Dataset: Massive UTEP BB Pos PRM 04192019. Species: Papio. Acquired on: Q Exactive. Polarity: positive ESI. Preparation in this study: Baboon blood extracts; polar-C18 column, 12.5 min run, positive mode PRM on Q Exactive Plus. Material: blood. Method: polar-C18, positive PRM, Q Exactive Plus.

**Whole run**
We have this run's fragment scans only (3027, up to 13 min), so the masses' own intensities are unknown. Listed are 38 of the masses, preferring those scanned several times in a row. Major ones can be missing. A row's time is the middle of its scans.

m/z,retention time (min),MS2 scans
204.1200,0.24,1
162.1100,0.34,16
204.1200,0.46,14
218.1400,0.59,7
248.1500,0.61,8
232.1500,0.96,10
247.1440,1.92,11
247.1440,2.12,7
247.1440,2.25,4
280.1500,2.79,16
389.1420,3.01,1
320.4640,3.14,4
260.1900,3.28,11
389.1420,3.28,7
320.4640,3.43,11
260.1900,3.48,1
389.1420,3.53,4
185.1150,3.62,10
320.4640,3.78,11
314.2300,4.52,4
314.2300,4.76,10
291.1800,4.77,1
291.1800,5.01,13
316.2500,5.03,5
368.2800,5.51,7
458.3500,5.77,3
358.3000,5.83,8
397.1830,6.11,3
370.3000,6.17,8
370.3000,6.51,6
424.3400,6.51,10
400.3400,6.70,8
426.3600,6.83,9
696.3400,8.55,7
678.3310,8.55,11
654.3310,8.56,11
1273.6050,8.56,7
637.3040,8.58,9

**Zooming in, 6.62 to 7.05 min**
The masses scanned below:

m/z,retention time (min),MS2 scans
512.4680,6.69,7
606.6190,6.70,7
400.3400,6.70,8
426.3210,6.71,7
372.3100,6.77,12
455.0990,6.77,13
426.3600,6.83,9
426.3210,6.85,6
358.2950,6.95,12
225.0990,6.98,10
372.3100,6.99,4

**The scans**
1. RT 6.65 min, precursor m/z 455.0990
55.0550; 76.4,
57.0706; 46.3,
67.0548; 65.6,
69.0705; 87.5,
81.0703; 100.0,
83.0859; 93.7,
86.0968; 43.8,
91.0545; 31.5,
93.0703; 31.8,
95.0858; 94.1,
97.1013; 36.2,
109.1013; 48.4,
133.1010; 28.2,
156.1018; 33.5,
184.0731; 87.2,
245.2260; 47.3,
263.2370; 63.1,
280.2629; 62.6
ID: Fragments with one fitting formula: 109.1013 C8H13+, 97.1013 C7H13+, 95.0858 C7H11+, 93.0703 C7H9+, 91.0545 C7H7+, 86.0968 C5H12N+, 83.0859 C6H11+, 81.0703 C6H9+, 69.0705 C5H9+, 67.0548 C5H7+, 57.0706 C4H9+, 55.0550 C4H7+. Often a marker: 91.0545 (benzyl or tropylium); isomers are possible.

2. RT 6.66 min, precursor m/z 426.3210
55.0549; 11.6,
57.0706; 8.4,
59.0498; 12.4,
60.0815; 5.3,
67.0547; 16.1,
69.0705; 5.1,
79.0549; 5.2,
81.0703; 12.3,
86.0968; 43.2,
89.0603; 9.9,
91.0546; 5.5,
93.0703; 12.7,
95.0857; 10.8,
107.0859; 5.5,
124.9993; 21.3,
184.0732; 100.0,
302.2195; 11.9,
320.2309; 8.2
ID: Fragments with one fitting formula: 107.0859 C8H11+, 95.0857 C7H11+, 93.0703 C7H9+, 91.0546 C7H7+, 89.0603 C4H9O2+, 86.0968 C5H12N+, 81.0703 C6H9+, 79.0549 C6H7+, 69.0705 C5H9+, 67.0547 C5H7+, 60.0815 C3H10N+, 59.0498 C3H7O+, 57.0706 C4H9+, 55.0549 C4H7+.

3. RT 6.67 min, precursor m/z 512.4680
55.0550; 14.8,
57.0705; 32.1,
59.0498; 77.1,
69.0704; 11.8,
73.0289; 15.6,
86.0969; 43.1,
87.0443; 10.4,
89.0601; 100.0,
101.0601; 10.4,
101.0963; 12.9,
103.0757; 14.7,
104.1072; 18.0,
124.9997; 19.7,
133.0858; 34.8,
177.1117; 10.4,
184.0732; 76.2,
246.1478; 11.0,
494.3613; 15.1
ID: Fragments with one fitting formula: 104.1072 C5H14NO+, 89.0601 C4H9O2+, 87.0443 C4H7O2+, 86.0969 C5H12N+, 73.0289 C3H5O2+, 69.0704 C5H9+, 59.0498 C3H7O+, 57.0705 C4H9+, 55.0550 C4H7+. Often a marker: 104.1072 (choline), 89.0601 (polyethylene glycol unit); isomers are possible.

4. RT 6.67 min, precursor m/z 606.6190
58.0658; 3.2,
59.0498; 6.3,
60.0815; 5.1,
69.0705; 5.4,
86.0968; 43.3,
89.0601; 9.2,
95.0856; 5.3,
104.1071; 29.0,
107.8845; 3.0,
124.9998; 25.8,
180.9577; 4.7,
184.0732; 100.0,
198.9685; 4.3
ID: Fragments with one fitting formula: 104.1071 C5H14NO+, 95.0856 C7H11+, 89.0601 C4H9O2+, 86.0968 C5H12N+, 69.0705 C5H9+, 60.0815 C3H10N+, 59.0498 C3H7O+. Often a marker: 104.1071 (choline); isomers are possible.

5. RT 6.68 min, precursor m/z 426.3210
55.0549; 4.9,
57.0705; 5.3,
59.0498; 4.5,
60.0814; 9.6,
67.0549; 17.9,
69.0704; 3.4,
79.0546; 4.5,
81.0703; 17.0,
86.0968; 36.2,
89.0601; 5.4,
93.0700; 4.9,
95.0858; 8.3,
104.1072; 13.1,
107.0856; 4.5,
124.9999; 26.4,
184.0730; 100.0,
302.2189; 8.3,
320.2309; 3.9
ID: Fragments with one fitting formula: 104.1072 C5H14NO+, 95.0858 C7H11+, 89.0601 C4H9O2+, 86.0968 C5H12N+, 81.0703 C6H9+, 67.0549 C5H7+, 60.0814 C3H10N+, 57.0705 C4H9+.

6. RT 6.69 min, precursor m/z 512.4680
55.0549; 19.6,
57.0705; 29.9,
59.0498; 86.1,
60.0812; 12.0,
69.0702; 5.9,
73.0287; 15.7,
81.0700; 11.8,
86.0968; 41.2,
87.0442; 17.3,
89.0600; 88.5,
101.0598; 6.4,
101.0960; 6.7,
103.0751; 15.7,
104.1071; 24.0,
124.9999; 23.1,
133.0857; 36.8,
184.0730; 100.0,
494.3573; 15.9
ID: Fragments with one fitting formula: 104.1071 C5H14NO+, 89.0600 C4H9O2+, 87.0442 C4H7O2+, 86.0968 C5H12N+, 81.0700 C6H9+, 73.0287 C3H5O2+, 69.0702 C5H9+, 60.0812 C3H10N+, 59.0498 C3H7O+, 57.0705 C4H9+, 55.0549 C4H7+. Often a marker: 104.1071 (choline), 89.0600 (polyethylene glycol unit); isomers are possible.

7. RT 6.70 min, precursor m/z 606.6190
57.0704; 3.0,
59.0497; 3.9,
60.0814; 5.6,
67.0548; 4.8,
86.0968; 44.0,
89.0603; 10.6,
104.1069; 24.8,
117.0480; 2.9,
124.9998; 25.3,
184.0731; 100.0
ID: Fragments with one fitting formula: 104.1069 C5H14NO+, 89.0603 C4H9O2+, 86.0968 C5H12N+, 60.0814 C3H10N+. Often a marker: 104.1069 (choline); isomers are possible.

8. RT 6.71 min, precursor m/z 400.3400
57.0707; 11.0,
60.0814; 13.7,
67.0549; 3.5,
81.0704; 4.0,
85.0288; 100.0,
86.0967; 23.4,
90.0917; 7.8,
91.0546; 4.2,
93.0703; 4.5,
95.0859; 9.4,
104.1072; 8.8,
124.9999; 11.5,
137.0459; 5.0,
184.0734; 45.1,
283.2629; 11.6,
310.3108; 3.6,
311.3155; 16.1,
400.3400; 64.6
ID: Fragments are those of a acylcarnitine. Mass fits CAR 16:0, C23H45NO4, as [M+H]+. The spectrum gives chain length, not branching or attachment site.
Peaks:
  400.3400: C23H46NO4+ precursor
  283.2629: C18H35O2+
  104.1072: C5H14NO+
  95.0859: C7H11+
  93.0703: C7H9+
  91.0546: C7H7+
  90.0917: C4H12NO+
  86.0967: C5H12N+
  85.0288: C4H5O2+
  60.0814: C3H10N+
  57.0707: C4H9+

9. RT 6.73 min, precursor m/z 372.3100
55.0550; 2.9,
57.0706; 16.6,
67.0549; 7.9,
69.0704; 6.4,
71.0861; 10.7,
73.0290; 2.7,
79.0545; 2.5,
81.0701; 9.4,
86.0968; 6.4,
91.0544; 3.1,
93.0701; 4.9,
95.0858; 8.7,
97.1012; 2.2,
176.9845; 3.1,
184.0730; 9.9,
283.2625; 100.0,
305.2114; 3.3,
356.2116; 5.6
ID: The ion is C21H42NO4+.
Peaks:
  283.2625: C18H35O2+
  95.0858: C7H11+
  93.0701: C7H9+
  86.0968: C5H12N+
  81.0701: C6H9+
  71.0861: C5H11+
  69.0704: C5H9+
  67.0549: C5H7+
  57.0706: C4H9+

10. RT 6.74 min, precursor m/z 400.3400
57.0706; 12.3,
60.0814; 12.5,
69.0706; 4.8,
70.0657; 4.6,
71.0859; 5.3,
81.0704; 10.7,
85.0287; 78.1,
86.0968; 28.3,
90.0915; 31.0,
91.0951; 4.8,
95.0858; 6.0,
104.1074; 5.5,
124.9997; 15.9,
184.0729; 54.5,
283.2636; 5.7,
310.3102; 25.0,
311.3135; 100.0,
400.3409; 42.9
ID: acylcarnitine; CAR 16:0; C23H45NO4; [M+H]+.
Peaks:
  400.3409: C23H46NO4+ precursor
  310.3102: C20H40NO+
  283.2636: C18H35O2+
  104.1074: C5H14NO+
  95.0858: C7H11+
  90.0915: C4H12NO+
  86.0968: C5H12N+
  85.0287: C4H5O2+
  81.0704: C6H9+
  71.0859: C5H11+
  70.0657: C4H8N+
  69.0706: C5H9+
  60.0814: C3H10N+
  57.0706: C4H9+

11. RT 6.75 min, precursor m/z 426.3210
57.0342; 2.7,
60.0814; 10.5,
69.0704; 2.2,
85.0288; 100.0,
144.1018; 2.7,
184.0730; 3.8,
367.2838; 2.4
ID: CAR 17:2;O, C24H43NO5, [M+H]+; acylcarnitine by its class-specific fragments.
Peaks:
  85.0288: C4H5O2+
  60.0814: C3H10N+

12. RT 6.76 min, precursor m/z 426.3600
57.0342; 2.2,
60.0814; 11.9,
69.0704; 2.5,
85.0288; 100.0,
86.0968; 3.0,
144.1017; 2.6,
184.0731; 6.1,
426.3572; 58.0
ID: The ion is C25H48NO4+.
Peaks:
  426.3572: C25H48NO4+ precursor
  85.0288: C4H5O2+
  60.0814: C3H10N+

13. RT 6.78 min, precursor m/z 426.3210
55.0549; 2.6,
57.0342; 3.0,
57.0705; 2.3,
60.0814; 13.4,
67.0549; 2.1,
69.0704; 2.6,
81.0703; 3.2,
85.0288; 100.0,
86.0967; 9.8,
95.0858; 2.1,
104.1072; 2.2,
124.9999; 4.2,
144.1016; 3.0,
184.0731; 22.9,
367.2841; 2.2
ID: CAR 17:2;O, C24H43NO5, [M+H]+; acylcarnitine by its class-specific fragments.
Peaks:
  86.0967: C5H12N+
  85.0288: C4H5O2+
  60.0814: C3H10N+

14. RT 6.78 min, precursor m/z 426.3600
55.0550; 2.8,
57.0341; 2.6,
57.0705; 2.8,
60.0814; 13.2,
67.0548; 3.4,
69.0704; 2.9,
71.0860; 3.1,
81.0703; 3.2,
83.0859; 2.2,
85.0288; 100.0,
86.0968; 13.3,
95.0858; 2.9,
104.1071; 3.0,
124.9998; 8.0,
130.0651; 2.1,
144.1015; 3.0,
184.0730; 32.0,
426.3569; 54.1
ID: CAR 18:1, C25H47NO4, [M+H]+; acylcarnitine by its class-specific fragments.
Peaks:
  426.3569: C25H48NO4+ precursor
  86.0968: C5H12N+
  85.0288: C4H5O2+
  60.0814: C3H10N+

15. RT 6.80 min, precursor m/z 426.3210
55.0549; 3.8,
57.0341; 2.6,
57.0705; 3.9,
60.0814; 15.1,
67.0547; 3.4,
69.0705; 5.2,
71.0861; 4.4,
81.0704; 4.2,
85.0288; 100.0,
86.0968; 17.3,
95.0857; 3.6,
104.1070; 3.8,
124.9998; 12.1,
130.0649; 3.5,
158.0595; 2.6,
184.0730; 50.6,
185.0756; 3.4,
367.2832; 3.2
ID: Level 3: CAR 17:2;O | C24H43NO5 | [M+H]+.
Peaks:
  86.0968: C5H12N+
  85.0288: C4H5O2+
  81.0704: C6H9+
  71.0861: C5H11+
  69.0705: C5H9+
  60.0814: C3H10N+

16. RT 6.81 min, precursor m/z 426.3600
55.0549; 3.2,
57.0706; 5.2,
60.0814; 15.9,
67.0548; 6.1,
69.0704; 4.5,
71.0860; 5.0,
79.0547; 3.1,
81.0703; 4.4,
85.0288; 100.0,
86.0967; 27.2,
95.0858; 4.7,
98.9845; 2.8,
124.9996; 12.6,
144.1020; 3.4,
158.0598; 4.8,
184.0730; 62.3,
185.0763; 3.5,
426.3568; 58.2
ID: Level 3: CAR 18:1 | C25H47NO4 | [M+H]+.
Peaks:
  426.3568: C25H48NO4+ precursor
  95.0858: C7H11+
  86.0967: C5H12N+
  85.0288: C4H5O2+
  81.0703: C6H9+
  71.0860: C5H11+
  69.0704: C5H9+
  67.0548: C5H7+
  60.0814: C3H10N+
  57.0706: C4H9+

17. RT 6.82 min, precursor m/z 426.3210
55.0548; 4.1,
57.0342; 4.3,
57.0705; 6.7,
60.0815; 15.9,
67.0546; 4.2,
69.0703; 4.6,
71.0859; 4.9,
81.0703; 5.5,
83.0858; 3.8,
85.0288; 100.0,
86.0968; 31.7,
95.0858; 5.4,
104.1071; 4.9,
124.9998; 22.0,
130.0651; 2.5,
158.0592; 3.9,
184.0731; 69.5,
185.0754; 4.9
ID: [M+H]+ of CAR 17:2;O, C24H43NO5 (rule-based lipid annotation).
Peaks:
  104.1071: C5H14NO+
  95.0858: C7H11+
  86.0968: C5H12N+
  85.0288: C4H5O2+
  81.0703: C6H9+
  71.0859: C5H11+
  69.0703: C5H9+
  67.0546: C5H7+
  60.0815: C3H10N+
  57.0705: C4H9+
  57.0342: C3H5O+
  55.0548: C4H7+

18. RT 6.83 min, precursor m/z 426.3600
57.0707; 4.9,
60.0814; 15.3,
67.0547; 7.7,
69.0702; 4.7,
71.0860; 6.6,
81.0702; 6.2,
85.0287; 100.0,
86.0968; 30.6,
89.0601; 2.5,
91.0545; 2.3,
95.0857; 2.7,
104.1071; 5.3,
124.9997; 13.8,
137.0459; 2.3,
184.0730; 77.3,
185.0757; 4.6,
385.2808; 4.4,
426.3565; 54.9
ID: [M+H]+ of CAR 18:1, C25H47NO4 (rule-based lipid annotation).
Peaks:
  426.3565: C25H48NO4+ precursor
  104.1071: C5H14NO+
  86.0968: C5H12N+
  85.0287: C4H5O2+
  81.0702: C6H9+
  71.0860: C5H11+
  69.0702: C5H9+
  67.0547: C5H7+
  60.0814: C3H10N+
  57.0707: C4H9+

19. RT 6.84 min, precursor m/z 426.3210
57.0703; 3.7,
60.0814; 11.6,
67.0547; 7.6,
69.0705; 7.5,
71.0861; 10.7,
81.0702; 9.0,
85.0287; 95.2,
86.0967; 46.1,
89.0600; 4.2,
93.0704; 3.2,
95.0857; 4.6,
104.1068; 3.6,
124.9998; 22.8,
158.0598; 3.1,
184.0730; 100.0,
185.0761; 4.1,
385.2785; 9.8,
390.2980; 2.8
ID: CAR 17:2;O, C24H43NO5, [M+H]+; acylcarnitine by its class-specific fragments.
Peaks:
  95.0857: C7H11+
  86.0967: C5H12N+
  85.0287: C4H5O2+
  81.0702: C6H9+
  71.0861: C5H11+
  69.0705: C5H9+
  67.0547: C5H7+
  60.0814: C3H10N+

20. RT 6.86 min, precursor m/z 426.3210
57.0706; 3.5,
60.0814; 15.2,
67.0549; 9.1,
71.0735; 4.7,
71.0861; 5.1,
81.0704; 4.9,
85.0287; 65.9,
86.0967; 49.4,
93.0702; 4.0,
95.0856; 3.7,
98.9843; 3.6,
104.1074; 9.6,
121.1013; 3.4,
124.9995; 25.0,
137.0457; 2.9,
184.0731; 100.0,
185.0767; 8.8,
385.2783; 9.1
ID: Fragments are those of a acylcarnitine. Mass fits CAR 17:2;O, C24H43NO5, as [M+H]+.
Peaks:
  104.1074: C5H14NO+
  93.0702: C7H9+
  86.0967: C5H12N+
  85.0287: C4H5O2+
  81.0704: C6H9+
  71.0861: C5H11+
  67.0549: C5H7+
  60.0814: C3H10N+

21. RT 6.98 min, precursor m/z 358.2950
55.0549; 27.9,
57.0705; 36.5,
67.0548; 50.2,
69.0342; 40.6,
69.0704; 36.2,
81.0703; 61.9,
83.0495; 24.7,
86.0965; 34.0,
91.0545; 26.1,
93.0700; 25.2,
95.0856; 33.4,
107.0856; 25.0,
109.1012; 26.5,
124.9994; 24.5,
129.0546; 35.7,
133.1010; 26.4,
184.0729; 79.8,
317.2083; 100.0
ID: Fragments with one fitting formula: 109.1012 C8H13+, 107.0856 C8H11+, 95.0856 C7H11+, 93.0700 C7H9+, 91.0545 C7H7+, 86.0965 C5H12N+, 81.0703 C6H9+, 69.0704 C5H9+, 67.0548 C5H7+, 57.0705 C4H9+, 55.0549 C4H7+. Often a marker: 91.0545 (benzyl or tropylium); isomers are possible.

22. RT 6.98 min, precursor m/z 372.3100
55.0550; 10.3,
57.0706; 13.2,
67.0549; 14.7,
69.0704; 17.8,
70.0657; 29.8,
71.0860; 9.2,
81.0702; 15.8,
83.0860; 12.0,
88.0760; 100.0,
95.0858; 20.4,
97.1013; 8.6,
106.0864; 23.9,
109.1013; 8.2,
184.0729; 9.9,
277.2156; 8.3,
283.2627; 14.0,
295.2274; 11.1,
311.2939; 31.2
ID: Ion formula probably C21H42NO4+.
Peaks:
  311.2939: C20H39O2+
  295.2274: C18H31O3+
  283.2627: C18H35O2+
  277.2156: C18H29O2+
  109.1013: C8H13+
  97.1013: C7H13+
  95.0858: C7H11+
  83.0860: C6H11+
  81.0702: C6H9+
  71.0860: C5H11+
  69.0704: C5H9+
  67.0549: C5H7+
  57.0706: C4H9+
  55.0550: C4H7+

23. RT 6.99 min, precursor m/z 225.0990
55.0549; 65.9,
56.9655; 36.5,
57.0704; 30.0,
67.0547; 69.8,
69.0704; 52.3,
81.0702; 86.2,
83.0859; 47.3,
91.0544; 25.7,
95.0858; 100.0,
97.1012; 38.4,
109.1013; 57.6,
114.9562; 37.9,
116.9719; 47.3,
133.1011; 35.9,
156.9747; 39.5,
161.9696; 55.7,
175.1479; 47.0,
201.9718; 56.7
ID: Likely inorganic or metal-containing ion. A better scan would help confirm this.

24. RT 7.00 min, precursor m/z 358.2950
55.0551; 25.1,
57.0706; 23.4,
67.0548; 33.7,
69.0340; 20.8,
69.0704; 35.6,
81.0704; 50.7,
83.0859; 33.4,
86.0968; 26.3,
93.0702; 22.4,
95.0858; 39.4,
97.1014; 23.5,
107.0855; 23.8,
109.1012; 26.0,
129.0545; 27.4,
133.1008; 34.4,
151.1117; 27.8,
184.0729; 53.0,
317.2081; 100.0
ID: Fragments with one fitting formula: 109.1012 C8H13+, 97.1014 C7H13+, 95.0858 C7H11+, 93.0702 C7H9+, 86.0968 C5H12N+, 83.0859 C6H11+, 81.0704 C6H9+, 69.0704 C5H9+, 67.0548 C5H7+, 57.0706 C4H9+, 55.0551 C4H7+.

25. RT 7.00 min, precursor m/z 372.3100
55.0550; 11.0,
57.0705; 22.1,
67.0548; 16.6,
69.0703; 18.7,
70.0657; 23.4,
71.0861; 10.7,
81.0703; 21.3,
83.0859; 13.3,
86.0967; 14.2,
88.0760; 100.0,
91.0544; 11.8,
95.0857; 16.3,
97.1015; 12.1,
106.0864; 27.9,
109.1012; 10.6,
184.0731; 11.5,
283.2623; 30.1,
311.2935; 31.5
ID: Ion formula probably C21H42NO4+.
Peaks:
  311.2935: C20H39O2+
  283.2623: C18H35O2+
  109.1012: C8H13+
  97.1015: C7H13+
  95.0857: C7H11+
  91.0544: C7H7+
  83.0859: C6H11+
  81.0703: C6H9+
  71.0861: C5H11+
  69.0703: C5H9+
  67.0548: C5H7+
  57.0705: C4H9+
  55.0550: C4H7+

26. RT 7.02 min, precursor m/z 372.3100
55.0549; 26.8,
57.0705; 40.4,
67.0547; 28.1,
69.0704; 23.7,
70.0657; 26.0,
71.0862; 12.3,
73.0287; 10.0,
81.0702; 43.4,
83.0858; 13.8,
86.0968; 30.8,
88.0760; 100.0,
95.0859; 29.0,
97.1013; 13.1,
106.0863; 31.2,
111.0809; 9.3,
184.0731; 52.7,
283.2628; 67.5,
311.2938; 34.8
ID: Fragments with one fitting formula: 106.0863 C4H12NO2+, 97.1013 C7H13+, 95.0859 C7H11+, 88.0760 C4H10NO+, 86.0968 C5H12N+, 83.0858 C6H11+, 81.0702 C6H9+, 73.0287 C3H5O2+, 71.0862 C5H11+, 70.0657 C4H8N+, 69.0704 C5H9+, 67.0547 C5H7+, 57.0705 C4H9+, 55.0549 C4H7+. Often a marker: 70.0657 (proline immonium); isomers are possible.

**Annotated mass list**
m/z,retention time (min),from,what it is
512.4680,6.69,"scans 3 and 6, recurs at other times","no label (perhaps background, or a peak's tail)"
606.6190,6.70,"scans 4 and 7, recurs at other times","no label (perhaps background, or a peak's tail)"
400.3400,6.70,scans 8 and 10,"CAR 16:0, C23H45NO4 [M+H]+"
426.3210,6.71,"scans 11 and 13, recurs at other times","CAR 17:2;O, C24H43NO5 [M+H]+ (perhaps background, or a peak's tail)"
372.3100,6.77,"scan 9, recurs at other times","C21H42NO4+ (perhaps background, or a peak's tail)"
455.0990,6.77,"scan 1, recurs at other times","no label (perhaps background, or a peak's tail)"
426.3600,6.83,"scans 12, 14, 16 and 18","CAR 18:1, C25H47NO4 [M+H]+"
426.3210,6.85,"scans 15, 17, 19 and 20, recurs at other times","CAR 17:2;O, C24H43NO5 [M+H]+ (perhaps background, or a peak's tail)"
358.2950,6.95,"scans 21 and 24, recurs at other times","no label (perhaps background, or a peak's tail)"
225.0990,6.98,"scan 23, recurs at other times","probably an inorganic or metal-containing ion (perhaps background, or a peak's tail)"
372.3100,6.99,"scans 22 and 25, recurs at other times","tentatively C21H42NO4+ (perhaps background, or a peak's tail)"